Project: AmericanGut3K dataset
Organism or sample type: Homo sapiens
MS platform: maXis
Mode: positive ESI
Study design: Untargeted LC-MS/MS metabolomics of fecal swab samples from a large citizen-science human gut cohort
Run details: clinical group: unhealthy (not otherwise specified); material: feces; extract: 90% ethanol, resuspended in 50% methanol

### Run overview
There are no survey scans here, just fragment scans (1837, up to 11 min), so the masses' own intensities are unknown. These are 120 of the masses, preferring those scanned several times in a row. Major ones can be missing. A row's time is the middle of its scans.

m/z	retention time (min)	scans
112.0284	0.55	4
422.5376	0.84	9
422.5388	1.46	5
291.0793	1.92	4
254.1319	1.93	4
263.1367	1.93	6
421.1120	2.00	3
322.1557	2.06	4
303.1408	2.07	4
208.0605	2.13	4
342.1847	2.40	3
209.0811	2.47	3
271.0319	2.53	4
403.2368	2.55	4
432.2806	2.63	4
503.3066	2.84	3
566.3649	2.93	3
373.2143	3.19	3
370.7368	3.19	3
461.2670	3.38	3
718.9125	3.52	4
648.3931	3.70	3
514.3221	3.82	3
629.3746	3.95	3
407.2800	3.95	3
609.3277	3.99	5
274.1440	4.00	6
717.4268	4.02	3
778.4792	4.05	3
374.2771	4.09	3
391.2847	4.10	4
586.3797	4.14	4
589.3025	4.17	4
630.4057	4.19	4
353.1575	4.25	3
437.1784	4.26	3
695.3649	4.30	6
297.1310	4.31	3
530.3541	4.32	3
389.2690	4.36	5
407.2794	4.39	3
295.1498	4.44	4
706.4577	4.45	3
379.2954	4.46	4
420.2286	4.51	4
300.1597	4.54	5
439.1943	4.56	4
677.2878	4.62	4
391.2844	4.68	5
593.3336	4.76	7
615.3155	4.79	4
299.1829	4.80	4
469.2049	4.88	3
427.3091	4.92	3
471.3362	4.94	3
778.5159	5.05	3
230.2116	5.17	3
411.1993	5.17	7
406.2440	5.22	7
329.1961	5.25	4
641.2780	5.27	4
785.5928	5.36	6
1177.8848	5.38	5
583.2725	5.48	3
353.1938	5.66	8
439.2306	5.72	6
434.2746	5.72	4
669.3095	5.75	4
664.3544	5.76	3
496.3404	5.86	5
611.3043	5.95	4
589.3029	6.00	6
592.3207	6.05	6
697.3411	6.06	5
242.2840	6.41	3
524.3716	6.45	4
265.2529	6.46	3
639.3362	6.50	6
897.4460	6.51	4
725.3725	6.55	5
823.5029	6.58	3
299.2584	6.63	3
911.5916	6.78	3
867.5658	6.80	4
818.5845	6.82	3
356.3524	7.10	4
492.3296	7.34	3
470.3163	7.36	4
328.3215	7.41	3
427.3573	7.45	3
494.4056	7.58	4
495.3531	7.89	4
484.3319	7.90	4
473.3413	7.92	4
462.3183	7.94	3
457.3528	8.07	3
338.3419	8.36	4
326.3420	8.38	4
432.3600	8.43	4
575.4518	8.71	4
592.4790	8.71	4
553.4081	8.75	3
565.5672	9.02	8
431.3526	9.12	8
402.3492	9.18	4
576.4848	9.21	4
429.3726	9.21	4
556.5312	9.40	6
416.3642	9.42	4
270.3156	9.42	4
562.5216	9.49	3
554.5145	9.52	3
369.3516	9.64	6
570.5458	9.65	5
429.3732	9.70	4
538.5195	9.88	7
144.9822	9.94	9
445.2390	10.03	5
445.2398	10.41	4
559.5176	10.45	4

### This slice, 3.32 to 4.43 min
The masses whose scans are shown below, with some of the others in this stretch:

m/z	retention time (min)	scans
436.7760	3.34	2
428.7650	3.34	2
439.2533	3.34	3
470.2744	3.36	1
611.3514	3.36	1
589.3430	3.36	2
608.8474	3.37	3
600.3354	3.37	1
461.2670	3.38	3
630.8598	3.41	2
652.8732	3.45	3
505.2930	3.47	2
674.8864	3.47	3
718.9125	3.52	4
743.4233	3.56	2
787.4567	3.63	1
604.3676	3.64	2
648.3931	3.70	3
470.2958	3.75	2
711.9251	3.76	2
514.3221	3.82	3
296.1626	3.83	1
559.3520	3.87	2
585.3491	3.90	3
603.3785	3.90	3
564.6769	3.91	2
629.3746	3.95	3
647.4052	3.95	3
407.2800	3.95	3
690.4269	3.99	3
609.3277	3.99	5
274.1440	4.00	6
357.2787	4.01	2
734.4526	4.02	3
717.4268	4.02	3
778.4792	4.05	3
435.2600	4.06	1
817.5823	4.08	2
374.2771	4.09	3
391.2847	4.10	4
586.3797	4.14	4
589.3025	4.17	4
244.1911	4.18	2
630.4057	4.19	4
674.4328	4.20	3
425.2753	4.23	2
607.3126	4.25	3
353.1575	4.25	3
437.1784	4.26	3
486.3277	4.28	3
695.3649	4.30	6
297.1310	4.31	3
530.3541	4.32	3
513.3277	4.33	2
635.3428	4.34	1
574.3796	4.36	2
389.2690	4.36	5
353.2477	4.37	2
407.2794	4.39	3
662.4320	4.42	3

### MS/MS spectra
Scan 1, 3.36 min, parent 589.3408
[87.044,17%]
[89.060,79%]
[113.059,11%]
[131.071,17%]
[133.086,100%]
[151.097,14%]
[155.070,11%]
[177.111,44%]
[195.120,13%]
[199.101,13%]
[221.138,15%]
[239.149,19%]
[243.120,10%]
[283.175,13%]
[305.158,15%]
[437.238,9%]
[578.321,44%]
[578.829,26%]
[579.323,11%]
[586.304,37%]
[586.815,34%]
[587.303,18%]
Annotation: The ion is C26H53O14+. This scan alone may not settle the call. Estimated probability 0.91.
Candidates for C26H52O14 [M+H]+, with the chance of each:
COC(=O)CCOCCOCCOCCOCCOCCOCCOCCOCCOCCOCCOCCO, p=7%
CC(=O)OCCOCCOCCOCCOCCOCCOCCOCCOCCOCCOCCOCCO (in silico), p=4%
none of these, p=89%
Fragment ions:
283.175 C12H27O7+
239.149 C10H23O6+
221.138 C10H21O5+
177.111 C8H17O4+
155.070 C8H11O3+
151.097 C6H15O4+
131.071 C6H11O3+
113.059 C6H9O2+
89.060 C4H9O2+
87.044 C4H7O2+

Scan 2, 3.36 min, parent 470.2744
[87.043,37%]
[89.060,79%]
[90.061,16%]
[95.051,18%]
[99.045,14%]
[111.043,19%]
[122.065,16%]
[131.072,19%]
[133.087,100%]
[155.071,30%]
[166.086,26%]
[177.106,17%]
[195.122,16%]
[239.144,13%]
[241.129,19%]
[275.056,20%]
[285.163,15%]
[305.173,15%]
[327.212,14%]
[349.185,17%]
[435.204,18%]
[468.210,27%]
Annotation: Best ion formula, uncertain: C24H40NO8+. Estimated probability 0.58.
Fragment ions:
349.185 C16H29O8+ loss of C8H11N
241.129 C9H21O7+
195.122 C8H19O5+
166.086 C9H12NO2+
155.071 C8H11O3+
111.043 C6H7O2+
99.045 C5H7O2+
89.060 C4H9O2+
87.043 C4H7O2+

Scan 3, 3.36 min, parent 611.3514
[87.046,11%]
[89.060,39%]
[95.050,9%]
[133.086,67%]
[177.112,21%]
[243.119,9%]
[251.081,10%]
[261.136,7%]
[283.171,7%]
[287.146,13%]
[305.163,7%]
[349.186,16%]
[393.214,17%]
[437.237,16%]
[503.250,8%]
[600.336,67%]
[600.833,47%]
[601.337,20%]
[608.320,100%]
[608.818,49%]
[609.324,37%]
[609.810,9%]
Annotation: Small ions: 95.050 C6H7O+, 89.060 C4H9O2+. No confident formula. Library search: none.

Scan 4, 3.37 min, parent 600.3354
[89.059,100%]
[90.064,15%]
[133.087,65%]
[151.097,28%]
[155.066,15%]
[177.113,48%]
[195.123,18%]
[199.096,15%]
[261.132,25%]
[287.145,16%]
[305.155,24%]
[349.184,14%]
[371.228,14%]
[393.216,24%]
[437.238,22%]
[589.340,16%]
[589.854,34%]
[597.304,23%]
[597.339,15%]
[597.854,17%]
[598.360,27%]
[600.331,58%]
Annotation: Small ions: 151.097 C6H15O4+, 89.059 C4H9O2+. No confident formula. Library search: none.

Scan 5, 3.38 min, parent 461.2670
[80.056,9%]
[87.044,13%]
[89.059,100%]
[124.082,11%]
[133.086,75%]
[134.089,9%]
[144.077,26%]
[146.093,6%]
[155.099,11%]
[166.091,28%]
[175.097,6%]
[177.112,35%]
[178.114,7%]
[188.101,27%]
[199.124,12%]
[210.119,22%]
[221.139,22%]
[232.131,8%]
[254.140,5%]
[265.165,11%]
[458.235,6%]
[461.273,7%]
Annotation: Small ions: 89.059 C4H9O2+, 87.044 C4H7O2+. No confident formula. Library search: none.

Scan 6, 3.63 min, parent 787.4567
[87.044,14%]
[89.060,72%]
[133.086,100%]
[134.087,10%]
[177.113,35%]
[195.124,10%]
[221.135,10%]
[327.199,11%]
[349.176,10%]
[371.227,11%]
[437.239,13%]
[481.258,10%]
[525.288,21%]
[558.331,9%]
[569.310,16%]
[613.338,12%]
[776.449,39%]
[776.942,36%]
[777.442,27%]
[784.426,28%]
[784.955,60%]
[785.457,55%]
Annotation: Small ions: 89.060 C4H9O2+, 87.044 C4H7O2+. No confident formula. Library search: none.

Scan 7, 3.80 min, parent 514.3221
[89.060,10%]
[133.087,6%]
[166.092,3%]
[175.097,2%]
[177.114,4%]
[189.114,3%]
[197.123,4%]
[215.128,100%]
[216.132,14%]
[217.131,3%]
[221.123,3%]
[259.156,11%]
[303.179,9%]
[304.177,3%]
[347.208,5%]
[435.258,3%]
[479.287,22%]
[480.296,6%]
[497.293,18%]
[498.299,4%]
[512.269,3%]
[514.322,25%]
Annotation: Ion C23H48NO11+, likely [M+NH4]+ of C23H44O11; structure open. Estimated probability 0.94.
Candidates for C23H44O11 [M+NH4]+, with the chance of each:
O=C(O)CCCCCCCC(=O)OCCOCCOCCOCCOCCOCCOCCO (in silico), p=20%
none of these, p=80%
Fragment ions:
514.322 C23H48NO11+ (precursor)
479.287 C23H43O10+ loss of H2O + NH3
259.156 C16H21NO2+•
215.128 C11H19O4+
89.060 C4H9O2+

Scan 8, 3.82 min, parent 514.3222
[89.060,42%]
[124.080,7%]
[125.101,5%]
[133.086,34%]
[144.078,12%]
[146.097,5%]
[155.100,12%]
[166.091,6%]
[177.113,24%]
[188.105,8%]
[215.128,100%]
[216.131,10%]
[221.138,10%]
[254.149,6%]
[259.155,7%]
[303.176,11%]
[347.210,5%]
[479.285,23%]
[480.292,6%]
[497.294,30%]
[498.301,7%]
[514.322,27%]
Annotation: Ion C23H48NO11+, likely [M+NH4]+ of C23H44O11; structure open. Estimated probability 0.92.
Candidates for C23H44O11 [M+NH4]+, with the chance of each:
O=C(O)CCCCCCCC(=O)OCCOCCOCCOCCOCCOCCOCCO (in silico), p=20%
none of these, p=80%
Fragment ions:
514.322 C23H48NO11+ (precursor)
479.285 C23H43O10+ loss of H2O + NH3
259.155 C13H23O5+
221.138 C10H21O5+
215.128 C11H19O4+
177.113 C8H17O4+
89.060 C4H9O2+

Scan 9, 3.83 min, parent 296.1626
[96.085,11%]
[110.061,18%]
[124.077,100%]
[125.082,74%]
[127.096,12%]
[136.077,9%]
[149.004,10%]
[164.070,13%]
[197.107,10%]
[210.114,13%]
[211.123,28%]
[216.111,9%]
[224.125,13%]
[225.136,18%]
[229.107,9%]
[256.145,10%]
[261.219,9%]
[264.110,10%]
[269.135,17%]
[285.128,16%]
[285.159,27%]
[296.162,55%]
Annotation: Small ions: 125.082 C5H9N4+. No confident formula. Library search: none.

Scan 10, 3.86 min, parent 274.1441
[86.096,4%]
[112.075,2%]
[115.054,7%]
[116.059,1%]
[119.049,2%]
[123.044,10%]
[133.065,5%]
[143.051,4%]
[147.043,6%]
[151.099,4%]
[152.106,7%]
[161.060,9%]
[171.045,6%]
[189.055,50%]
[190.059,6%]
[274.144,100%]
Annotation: The ion is C16H20NO3+. Estimated probability 1.00.
Fragment ions:
274.144 C16H20NO3+ (precursor)
189.055 C11H9O3+ loss of C5H11N
171.045 C11H7O2+ loss of C5H13NO
161.060 C10H9O2+ loss of C6H11NO
152.106 C9H14NO+ loss of C7H6O2
147.043 C9H7O2+ loss of C7H13NO
133.065 C9H9O+ loss of C7H11NO2
123.044 C7H7O2+ loss of C9H13NO
115.054 C9H7+ loss of C7H13NO3
112.075 C6H10NO+ loss of C10H10O2
86.096 C5H12N+ loss of C11H8O3

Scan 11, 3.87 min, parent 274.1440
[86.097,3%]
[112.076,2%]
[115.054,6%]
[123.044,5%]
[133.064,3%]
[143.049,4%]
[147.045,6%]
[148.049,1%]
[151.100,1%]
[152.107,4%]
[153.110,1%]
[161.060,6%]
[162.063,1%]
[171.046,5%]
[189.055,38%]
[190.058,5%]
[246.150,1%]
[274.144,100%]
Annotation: The ion is C16H20NO3+. Estimated probability 1.00.
Fragment ions:
274.144 C16H20NO3+ (precursor)
189.055 C11H9O3+ loss of C5H11N
161.060 C10H9O2+ loss of C6H11NO
152.107 C9H14NO+ loss of C7H6O2
147.045 C9H7O2+ loss of C7H13NO
143.049 C10H7O+ loss of C6H13NO2
133.064 C9H9O+ loss of C7H11NO2
123.044 C7H7O2+ loss of C9H13NO
115.054 C9H7+ loss of C7H13NO3
112.076 C6H10NO+ loss of C10H10O2
86.097 C5H12N+ loss of C11H8O3

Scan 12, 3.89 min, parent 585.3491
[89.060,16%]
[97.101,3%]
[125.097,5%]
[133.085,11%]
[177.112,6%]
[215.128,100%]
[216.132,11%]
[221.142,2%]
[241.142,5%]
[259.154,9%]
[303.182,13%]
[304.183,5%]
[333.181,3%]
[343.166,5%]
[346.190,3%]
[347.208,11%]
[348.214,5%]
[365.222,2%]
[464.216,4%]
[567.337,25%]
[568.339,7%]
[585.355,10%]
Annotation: Ion C27H53O13+, likely [M+H]+ of C27H52O13; structure open. Estimated probability 0.93.
Candidates for C27H52O13 [M+H]+, with the chance of each:
O=C(O)CCCCCCCC(=O)OCCOCCOCCOCCOCCOCCOCCOCCOCCO (in silico), p=17%
O=C(CCCCCCCC(=O)OCCOCCOCCOCCOCCO)OCCOCCOCCOCCO (in silico), p=4%
none of these, p=79%
Fragment ions:
585.355 C27H53O13+ (precursor)
567.337 C27H51O12+ loss of H2O
259.154 C13H23O5+
215.128 C11H19O4+
177.112 C8H17O4+
125.097 C8H13O+
89.060 C4H9O2+

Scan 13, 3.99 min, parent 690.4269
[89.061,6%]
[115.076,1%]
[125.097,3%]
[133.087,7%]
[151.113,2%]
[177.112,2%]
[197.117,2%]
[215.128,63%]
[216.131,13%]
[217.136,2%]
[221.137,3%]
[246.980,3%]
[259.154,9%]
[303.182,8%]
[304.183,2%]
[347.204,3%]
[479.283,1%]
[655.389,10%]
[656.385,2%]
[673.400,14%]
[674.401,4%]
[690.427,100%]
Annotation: Ion C31H64NO15+, likely [M+NH4]+ of C31H60O15; structure open. Estimated probability 0.93.
Candidates for C31H60O15 [M+NH4]+, with the chance of each:
O=C(O)CCCCCCCC(=O)OCCOCCOCCOCCOCCOCCOCCOCCOCCOCCOCCO (in silico), p=19%
none of these, p=81%
Fragment ions:
690.427 C31H64NO15+ (precursor)
673.400 C31H61O15+ loss of NH3
655.389 C31H59O14+ loss of H2O + NH3
259.154 C13H23O5+
215.128 C11H19O4+
125.097 C8H13O+
89.061 C4H9O2+

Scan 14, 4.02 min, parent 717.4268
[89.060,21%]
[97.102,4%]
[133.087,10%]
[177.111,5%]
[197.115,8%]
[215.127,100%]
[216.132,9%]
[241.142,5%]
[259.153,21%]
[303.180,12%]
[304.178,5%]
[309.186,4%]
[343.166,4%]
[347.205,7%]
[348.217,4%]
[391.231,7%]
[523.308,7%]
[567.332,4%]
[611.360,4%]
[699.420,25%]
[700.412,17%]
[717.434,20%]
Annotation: Ion C33H65O16+, likely [M+H]+ of C33H64O16; structure open. Estimated probability 0.96.
Candidates for C33H64O16 [M+H]+, with the chance of each:
O=C(O)CCCCCCCC(=O)OCCOCCOCCOCCOCCOCCOCCOCCOCCOCCOCCOCCO (in silico), p=21%
none of these, p=79%
Fragment ions:
717.434 C33H65O16+ (precursor)
303.180 C15H27O6+
215.127 C11H19O4+
89.060 C4H9O2+

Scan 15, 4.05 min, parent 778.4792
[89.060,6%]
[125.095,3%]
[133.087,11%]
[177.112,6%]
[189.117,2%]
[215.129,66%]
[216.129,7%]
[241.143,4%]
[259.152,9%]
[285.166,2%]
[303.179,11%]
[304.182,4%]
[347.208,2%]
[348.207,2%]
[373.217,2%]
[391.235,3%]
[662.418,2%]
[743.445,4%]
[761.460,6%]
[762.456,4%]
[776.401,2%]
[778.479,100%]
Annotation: Ion C35H72NO17+, likely [M+NH4]+ of C35H68O17; structure open. Estimated probability 0.94.
Candidates for C35H68O17 [M+NH4]+, with the chance of each:
O=C(O)CCCCCCCC(=O)OCCOCCOCCOCCOCCOCCOCCOCCOCCOCCOCCOCCOCCO (in silico), p=22%
none of these, p=78%
Fragment ions:
778.479 C35H72NO17+ (precursor)
743.445 C35H67O16+ loss of H2O + NH3
241.143 C13H21O4+
215.129 C11H19O4+
177.112 C8H17O4+
89.060 C4H9O2+

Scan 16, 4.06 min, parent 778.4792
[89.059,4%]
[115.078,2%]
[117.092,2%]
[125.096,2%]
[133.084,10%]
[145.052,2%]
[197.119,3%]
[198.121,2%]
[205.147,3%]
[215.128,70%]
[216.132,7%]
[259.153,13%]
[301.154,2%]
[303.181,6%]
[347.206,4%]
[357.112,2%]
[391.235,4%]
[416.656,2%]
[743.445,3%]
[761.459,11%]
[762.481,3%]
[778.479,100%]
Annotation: Ion C35H72NO17+, likely [M+NH4]+ of C35H68O17; structure open. Estimated probability 0.93.
Candidates for C35H68O17 [M+NH4]+, with the chance of each:
O=C(O)CCCCCCCC(=O)OCCOCCOCCOCCOCCOCCOCCOCCOCCOCCOCCOCCOCCO (in silico), p=20%
none of these, p=80%
Fragment ions:
778.479 C35H72NO17+ (precursor)
743.445 C35H67O16+ loss of H2O + NH3
347.206 C17H31O7+
303.181 C15H27O6+
215.128 C11H19O4+
89.059 C4H9O2+

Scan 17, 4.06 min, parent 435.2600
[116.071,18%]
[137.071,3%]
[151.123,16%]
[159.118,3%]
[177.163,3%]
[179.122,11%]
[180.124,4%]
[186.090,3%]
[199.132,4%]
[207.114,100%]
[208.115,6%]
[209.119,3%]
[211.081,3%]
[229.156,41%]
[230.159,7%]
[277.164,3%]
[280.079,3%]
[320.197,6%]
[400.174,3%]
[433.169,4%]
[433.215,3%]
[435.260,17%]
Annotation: Small ions: 151.123 C9H15N2+, 116.071 C5H10NO2+. No confident formula. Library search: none.

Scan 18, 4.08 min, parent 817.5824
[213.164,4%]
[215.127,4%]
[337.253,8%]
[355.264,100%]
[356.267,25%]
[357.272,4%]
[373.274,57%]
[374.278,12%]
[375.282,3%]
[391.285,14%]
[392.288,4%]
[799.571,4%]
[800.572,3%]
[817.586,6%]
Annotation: The ion is C48H81O10+. Estimated probability 1.00. Likely class: Steroids and steroid derivatives.
Fragment ions:
817.586 C48H81O10+ (precursor)
391.285 C24H39O4+
373.274 C24H37O3+
355.264 C24H35O2+
337.253 C24H33O+

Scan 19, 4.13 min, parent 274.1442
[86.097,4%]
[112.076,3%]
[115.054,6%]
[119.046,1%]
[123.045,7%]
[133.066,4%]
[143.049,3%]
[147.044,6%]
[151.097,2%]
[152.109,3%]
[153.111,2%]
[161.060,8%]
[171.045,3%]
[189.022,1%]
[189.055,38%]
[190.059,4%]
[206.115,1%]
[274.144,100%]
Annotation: The ion is C16H20NO3+. Estimated probability 1.00.
Fragment ions:
274.144 C16H20NO3+ (precursor)
189.055 C11H9O3+ loss of C5H11N
161.060 C10H9O2+ loss of C6H11NO
147.044 C9H7O2+ loss of C7H13NO
143.049 C10H7O+ loss of C6H13NO2
133.066 C9H9O+ loss of C7H11NO2
123.045 C7H7O2+ loss of C9H13NO
115.054 C9H7+ loss of C7H13NO3
112.076 C6H10NO+ loss of C10H10O2
86.097 C5H12N+ loss of C11H8O3

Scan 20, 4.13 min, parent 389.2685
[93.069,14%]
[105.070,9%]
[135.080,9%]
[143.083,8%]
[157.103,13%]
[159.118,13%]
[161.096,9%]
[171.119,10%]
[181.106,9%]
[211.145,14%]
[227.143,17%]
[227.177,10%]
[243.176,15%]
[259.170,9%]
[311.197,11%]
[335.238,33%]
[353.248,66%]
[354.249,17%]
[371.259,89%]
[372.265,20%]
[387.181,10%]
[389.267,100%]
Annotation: The ion is C24H37O4+. Estimated probability 1.00. Likely class: Steroids and steroid derivatives.
Candidates, with the chance of each:
3,12-Diketocholanic acid, CC(CCC(=O)O)C1CCC2C3CCC4CC(=O)CCC4(C)C3CC(=O)C12C as [M+H]+, p=10%
CC(CCC(=O)O)C1CC(=O)C2=C3CCC4CC(O)CCC4(C)C3CCC21C as [M+H]+, p=7%
3,6-Diketocholanic acid, CC(CCC(=O)O)C1CCC2C3CC(=O)C4CC(=O)CCC4(C)C3CCC12C as [M+H]+, p=4%
CC(CCC(=O)O)C1CCC2C3C(O)C(O)C4CC(O)CCC4(C)C3CC(O)C12C as [M+H-2H2O]+, p=4%
none of these, p=75%
Fragment ions:
389.267 C24H37O4+ (precursor)
371.259 C24H35O3+ loss of H2O
353.248 C24H33O2+ loss of 2 H2O
335.238 C24H31O+ loss of 3 H2O
259.170 C17H23O2+ loss of C7H14O2
227.143 C16H19O+ loss of C8H18O3
161.096 C11H13O+
135.080 C9H11O+
105.070 C8H9+
93.069 C7H9+

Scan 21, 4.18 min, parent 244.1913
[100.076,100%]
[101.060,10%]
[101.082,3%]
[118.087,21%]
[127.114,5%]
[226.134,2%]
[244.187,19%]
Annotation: Ion C13H26NO3+, likely [M+H]+ of C13H25NO3; structure open. Estimated probability 0.95.
Candidates for C13H25NO3 [M+H]+, with the chance of each:
Val-C8:0, CCCCCCCC(=O)NC(C(=O)O)C(C)C, p=26%
5-(octanoylamino)pentanoic acid, CCCCCCCC(=O)NCCCCC(=O)O (in silico), p=5%
none of these, p=69%
Fragment ions:
118.087 C5H12NO2+ loss of C8H14O
101.060 C5H9O2+ loss of C8H17NO
100.076 C5H10NO+ loss of C8H16O2

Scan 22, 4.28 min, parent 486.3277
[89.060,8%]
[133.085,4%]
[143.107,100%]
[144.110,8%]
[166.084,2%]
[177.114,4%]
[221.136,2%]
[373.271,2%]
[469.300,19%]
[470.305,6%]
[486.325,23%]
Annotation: Ion C22H48NO10+, likely [M+NH4]+ of C22H44O10; structure open. Estimated probability 0.97.
Candidates for C22H44O10 [M+NH4]+, with the chance of each:
CCCCCC(=O)OCCOCCOCCOCCOCCOCCOCCOCCO, p=45%
none of these, p=55%
Fragment ions:
486.325 C22H48NO10+ (precursor)
469.300 C22H45O10+ loss of NH3
143.107 C8H15O2+
89.060 C4H9O2+

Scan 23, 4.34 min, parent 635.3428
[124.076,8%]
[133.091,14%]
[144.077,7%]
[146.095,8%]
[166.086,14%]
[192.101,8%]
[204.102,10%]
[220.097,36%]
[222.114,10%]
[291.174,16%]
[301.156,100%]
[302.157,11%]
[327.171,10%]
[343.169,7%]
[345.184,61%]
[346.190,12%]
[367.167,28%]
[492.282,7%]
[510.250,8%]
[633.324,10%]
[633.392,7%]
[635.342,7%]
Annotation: Small ions: 144.077 C5H10N3O2+, 124.076 C7H10NO+. No confident formula. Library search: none.

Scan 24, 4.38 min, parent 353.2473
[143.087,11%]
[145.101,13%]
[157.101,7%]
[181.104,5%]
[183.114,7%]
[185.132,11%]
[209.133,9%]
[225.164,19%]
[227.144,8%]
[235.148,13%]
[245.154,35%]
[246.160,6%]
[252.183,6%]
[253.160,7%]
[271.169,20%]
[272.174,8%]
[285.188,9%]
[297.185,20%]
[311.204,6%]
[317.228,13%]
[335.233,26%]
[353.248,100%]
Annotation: The ion is C24H33O2+. May be an in-source fragment. Estimated probability 0.97.
Fragment ions:
353.248 C24H33O2+ (precursor)
297.185 C20H25O2+ loss of C4H8
271.169 C18H23O2+ loss of C6H10
245.154 C16H21O2+ loss of C8H12
235.148 C18H19+ loss of C6H14O2
227.144 C16H19O+ loss of C8H14O
225.164 C17H21+ loss of C7H12O2
209.133 C16H17+ loss of C8H16O2
185.132 C14H17+ loss of C10H16O2
157.101 C12H13+ loss of C12H20O2
145.101 C11H13+

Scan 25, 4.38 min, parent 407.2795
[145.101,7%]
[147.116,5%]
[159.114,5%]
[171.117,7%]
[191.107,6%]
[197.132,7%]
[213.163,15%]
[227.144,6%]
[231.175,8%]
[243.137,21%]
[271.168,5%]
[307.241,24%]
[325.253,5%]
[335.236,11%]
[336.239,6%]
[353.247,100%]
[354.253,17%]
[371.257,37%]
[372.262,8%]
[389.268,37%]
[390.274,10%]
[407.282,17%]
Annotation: C24H38O5, [M+H]+: 3-alpha-7-beta-12-keto or an isomer (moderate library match). CC(CCC(=O)O)C1CCC2C3C(O)CC4CC(O)CCC4(C)C3CC(=O)C12C. (Lipids and lipid-like molecules > Steroids and steroid derivatives).
Fragment ions:
407.282 C24H39O5+ (precursor)
389.268 C24H37O4+ loss of H2O
371.257 C24H35O3+ loss of 2 H2O
353.247 C24H33O2+ loss of 3 H2O
335.236 C24H31O+
325.253 C23H33O+
307.241 C23H31+
231.175 C16H23O+ loss of C8H16O4
197.132 C15H17+
191.107 C12H15O2+
171.117 C13H15+
145.101 C11H13+

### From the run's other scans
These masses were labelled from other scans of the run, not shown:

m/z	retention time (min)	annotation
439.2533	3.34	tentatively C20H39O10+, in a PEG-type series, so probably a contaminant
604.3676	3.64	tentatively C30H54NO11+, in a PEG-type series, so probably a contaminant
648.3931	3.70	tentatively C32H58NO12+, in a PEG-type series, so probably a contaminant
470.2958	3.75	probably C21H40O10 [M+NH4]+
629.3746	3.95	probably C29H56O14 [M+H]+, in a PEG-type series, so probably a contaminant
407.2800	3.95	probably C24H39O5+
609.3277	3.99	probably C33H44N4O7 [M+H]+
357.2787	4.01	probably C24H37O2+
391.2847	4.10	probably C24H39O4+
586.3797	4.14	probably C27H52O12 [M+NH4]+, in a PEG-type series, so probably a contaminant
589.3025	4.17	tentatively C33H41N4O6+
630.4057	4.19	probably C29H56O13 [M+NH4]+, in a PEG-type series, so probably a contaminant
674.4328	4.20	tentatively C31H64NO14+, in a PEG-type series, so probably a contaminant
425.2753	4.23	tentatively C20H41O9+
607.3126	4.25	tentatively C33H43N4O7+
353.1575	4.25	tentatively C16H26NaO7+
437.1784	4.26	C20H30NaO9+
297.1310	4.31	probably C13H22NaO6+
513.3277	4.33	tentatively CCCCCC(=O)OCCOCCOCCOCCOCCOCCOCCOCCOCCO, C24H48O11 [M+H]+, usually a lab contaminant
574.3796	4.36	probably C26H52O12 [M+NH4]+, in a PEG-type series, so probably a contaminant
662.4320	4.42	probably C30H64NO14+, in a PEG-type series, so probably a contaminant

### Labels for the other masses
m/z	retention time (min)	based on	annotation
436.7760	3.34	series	probably an ethoxylated polymer, in a series 44.026 Da apart in neutral mass
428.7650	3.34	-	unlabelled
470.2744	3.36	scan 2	tentatively C24H40NO8+, in a PEG-type series, so probably a contaminant
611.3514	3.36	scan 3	unlabelled
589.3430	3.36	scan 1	probably C26H53O14+, in a PEG-type series, so probably a contaminant
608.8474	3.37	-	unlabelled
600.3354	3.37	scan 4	unlabelled
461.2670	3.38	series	probably an ethoxylated polymer, in a series 44.026 Da apart in neutral mass
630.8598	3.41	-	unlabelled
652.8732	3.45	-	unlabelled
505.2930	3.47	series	probably an ethoxylated polymer, in a series 44.026 Da apart in neutral mass
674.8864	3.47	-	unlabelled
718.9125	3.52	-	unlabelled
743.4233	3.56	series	probably an ethoxylated polymer, in a series 44.026 Da apart in neutral mass
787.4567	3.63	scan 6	unlabelled
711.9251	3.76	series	probably an ethoxylated polymer, in a series 44.026 Da apart in neutral mass
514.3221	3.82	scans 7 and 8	probably C23H44O11 [M+NH4]+
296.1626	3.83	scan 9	unlabelled
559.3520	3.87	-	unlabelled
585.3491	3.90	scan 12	probably C27H52O13 [M+H]+, in a PEG-type series, so probably a contaminant
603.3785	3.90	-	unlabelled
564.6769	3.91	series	probably an ethoxylated polymer, in a series 44.026 Da apart in neutral mass
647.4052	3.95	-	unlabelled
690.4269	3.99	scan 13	probably C31H60O15 [M+NH4]+
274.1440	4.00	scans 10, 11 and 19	C16H20NO3+
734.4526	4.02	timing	probably [M+NH4]+ of the molecule that gives 717.4268 (C33H64O16), in a PEG-type series, so probably a contaminant
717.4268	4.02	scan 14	probably C33H64O16 [M+H]+, in a PEG-type series, so probably a contaminant
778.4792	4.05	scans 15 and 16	probably C35H68O17 [M+NH4]+
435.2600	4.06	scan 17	unlabelled
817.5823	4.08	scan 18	C48H81O10+
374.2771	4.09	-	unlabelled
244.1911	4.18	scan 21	probably C13H25NO3 [M+H]+
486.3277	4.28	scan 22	probably C22H44O10 [M+NH4]+, in a PEG-type series, so probably a contaminant
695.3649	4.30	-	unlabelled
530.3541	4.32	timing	probably [M+NH4]+ of the molecule that gives 513.3277 (tentatively CCCCCC(=O)OCCOCCOCCOCCOCCOCCOCCOCCOCCO), usually a lab contaminant
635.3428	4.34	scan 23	unlabelled
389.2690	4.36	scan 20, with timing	probably [M+H-H2O]+ of the molecule that gives 407.2794 (tentatively 3-alpha-7-beta-12-keto or an isomer)
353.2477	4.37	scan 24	C24H33O2+
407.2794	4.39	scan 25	tentatively 3-alpha-7-beta-12-keto or an isomer, C24H38O5 [M+H]+

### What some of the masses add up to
- At 4.02 min, 2 masses probably come from one molecule, C33H64O16, in a PEG-type series, so probably a contaminant: 717.4268 [M+H]+ and 734.4526 [M+NH4]+.
- At 4.33 min, 2 masses probably come from one molecule, tentatively CCCCCC(=O)OCCOCCOCCOCCOCCOCCOCCOCCOCCO (C24H48O11), usually a lab contaminant: 513.3277 [M+H]+ and 530.3541 [M+NH4]+.
- At 4.39 min, 2 masses probably come from one molecule, tentatively 3-alpha-7-beta-12-keto or an isomer (C24H38O5): 407.2794 [M+H]+ and 389.2690 [M+H-H2O]+.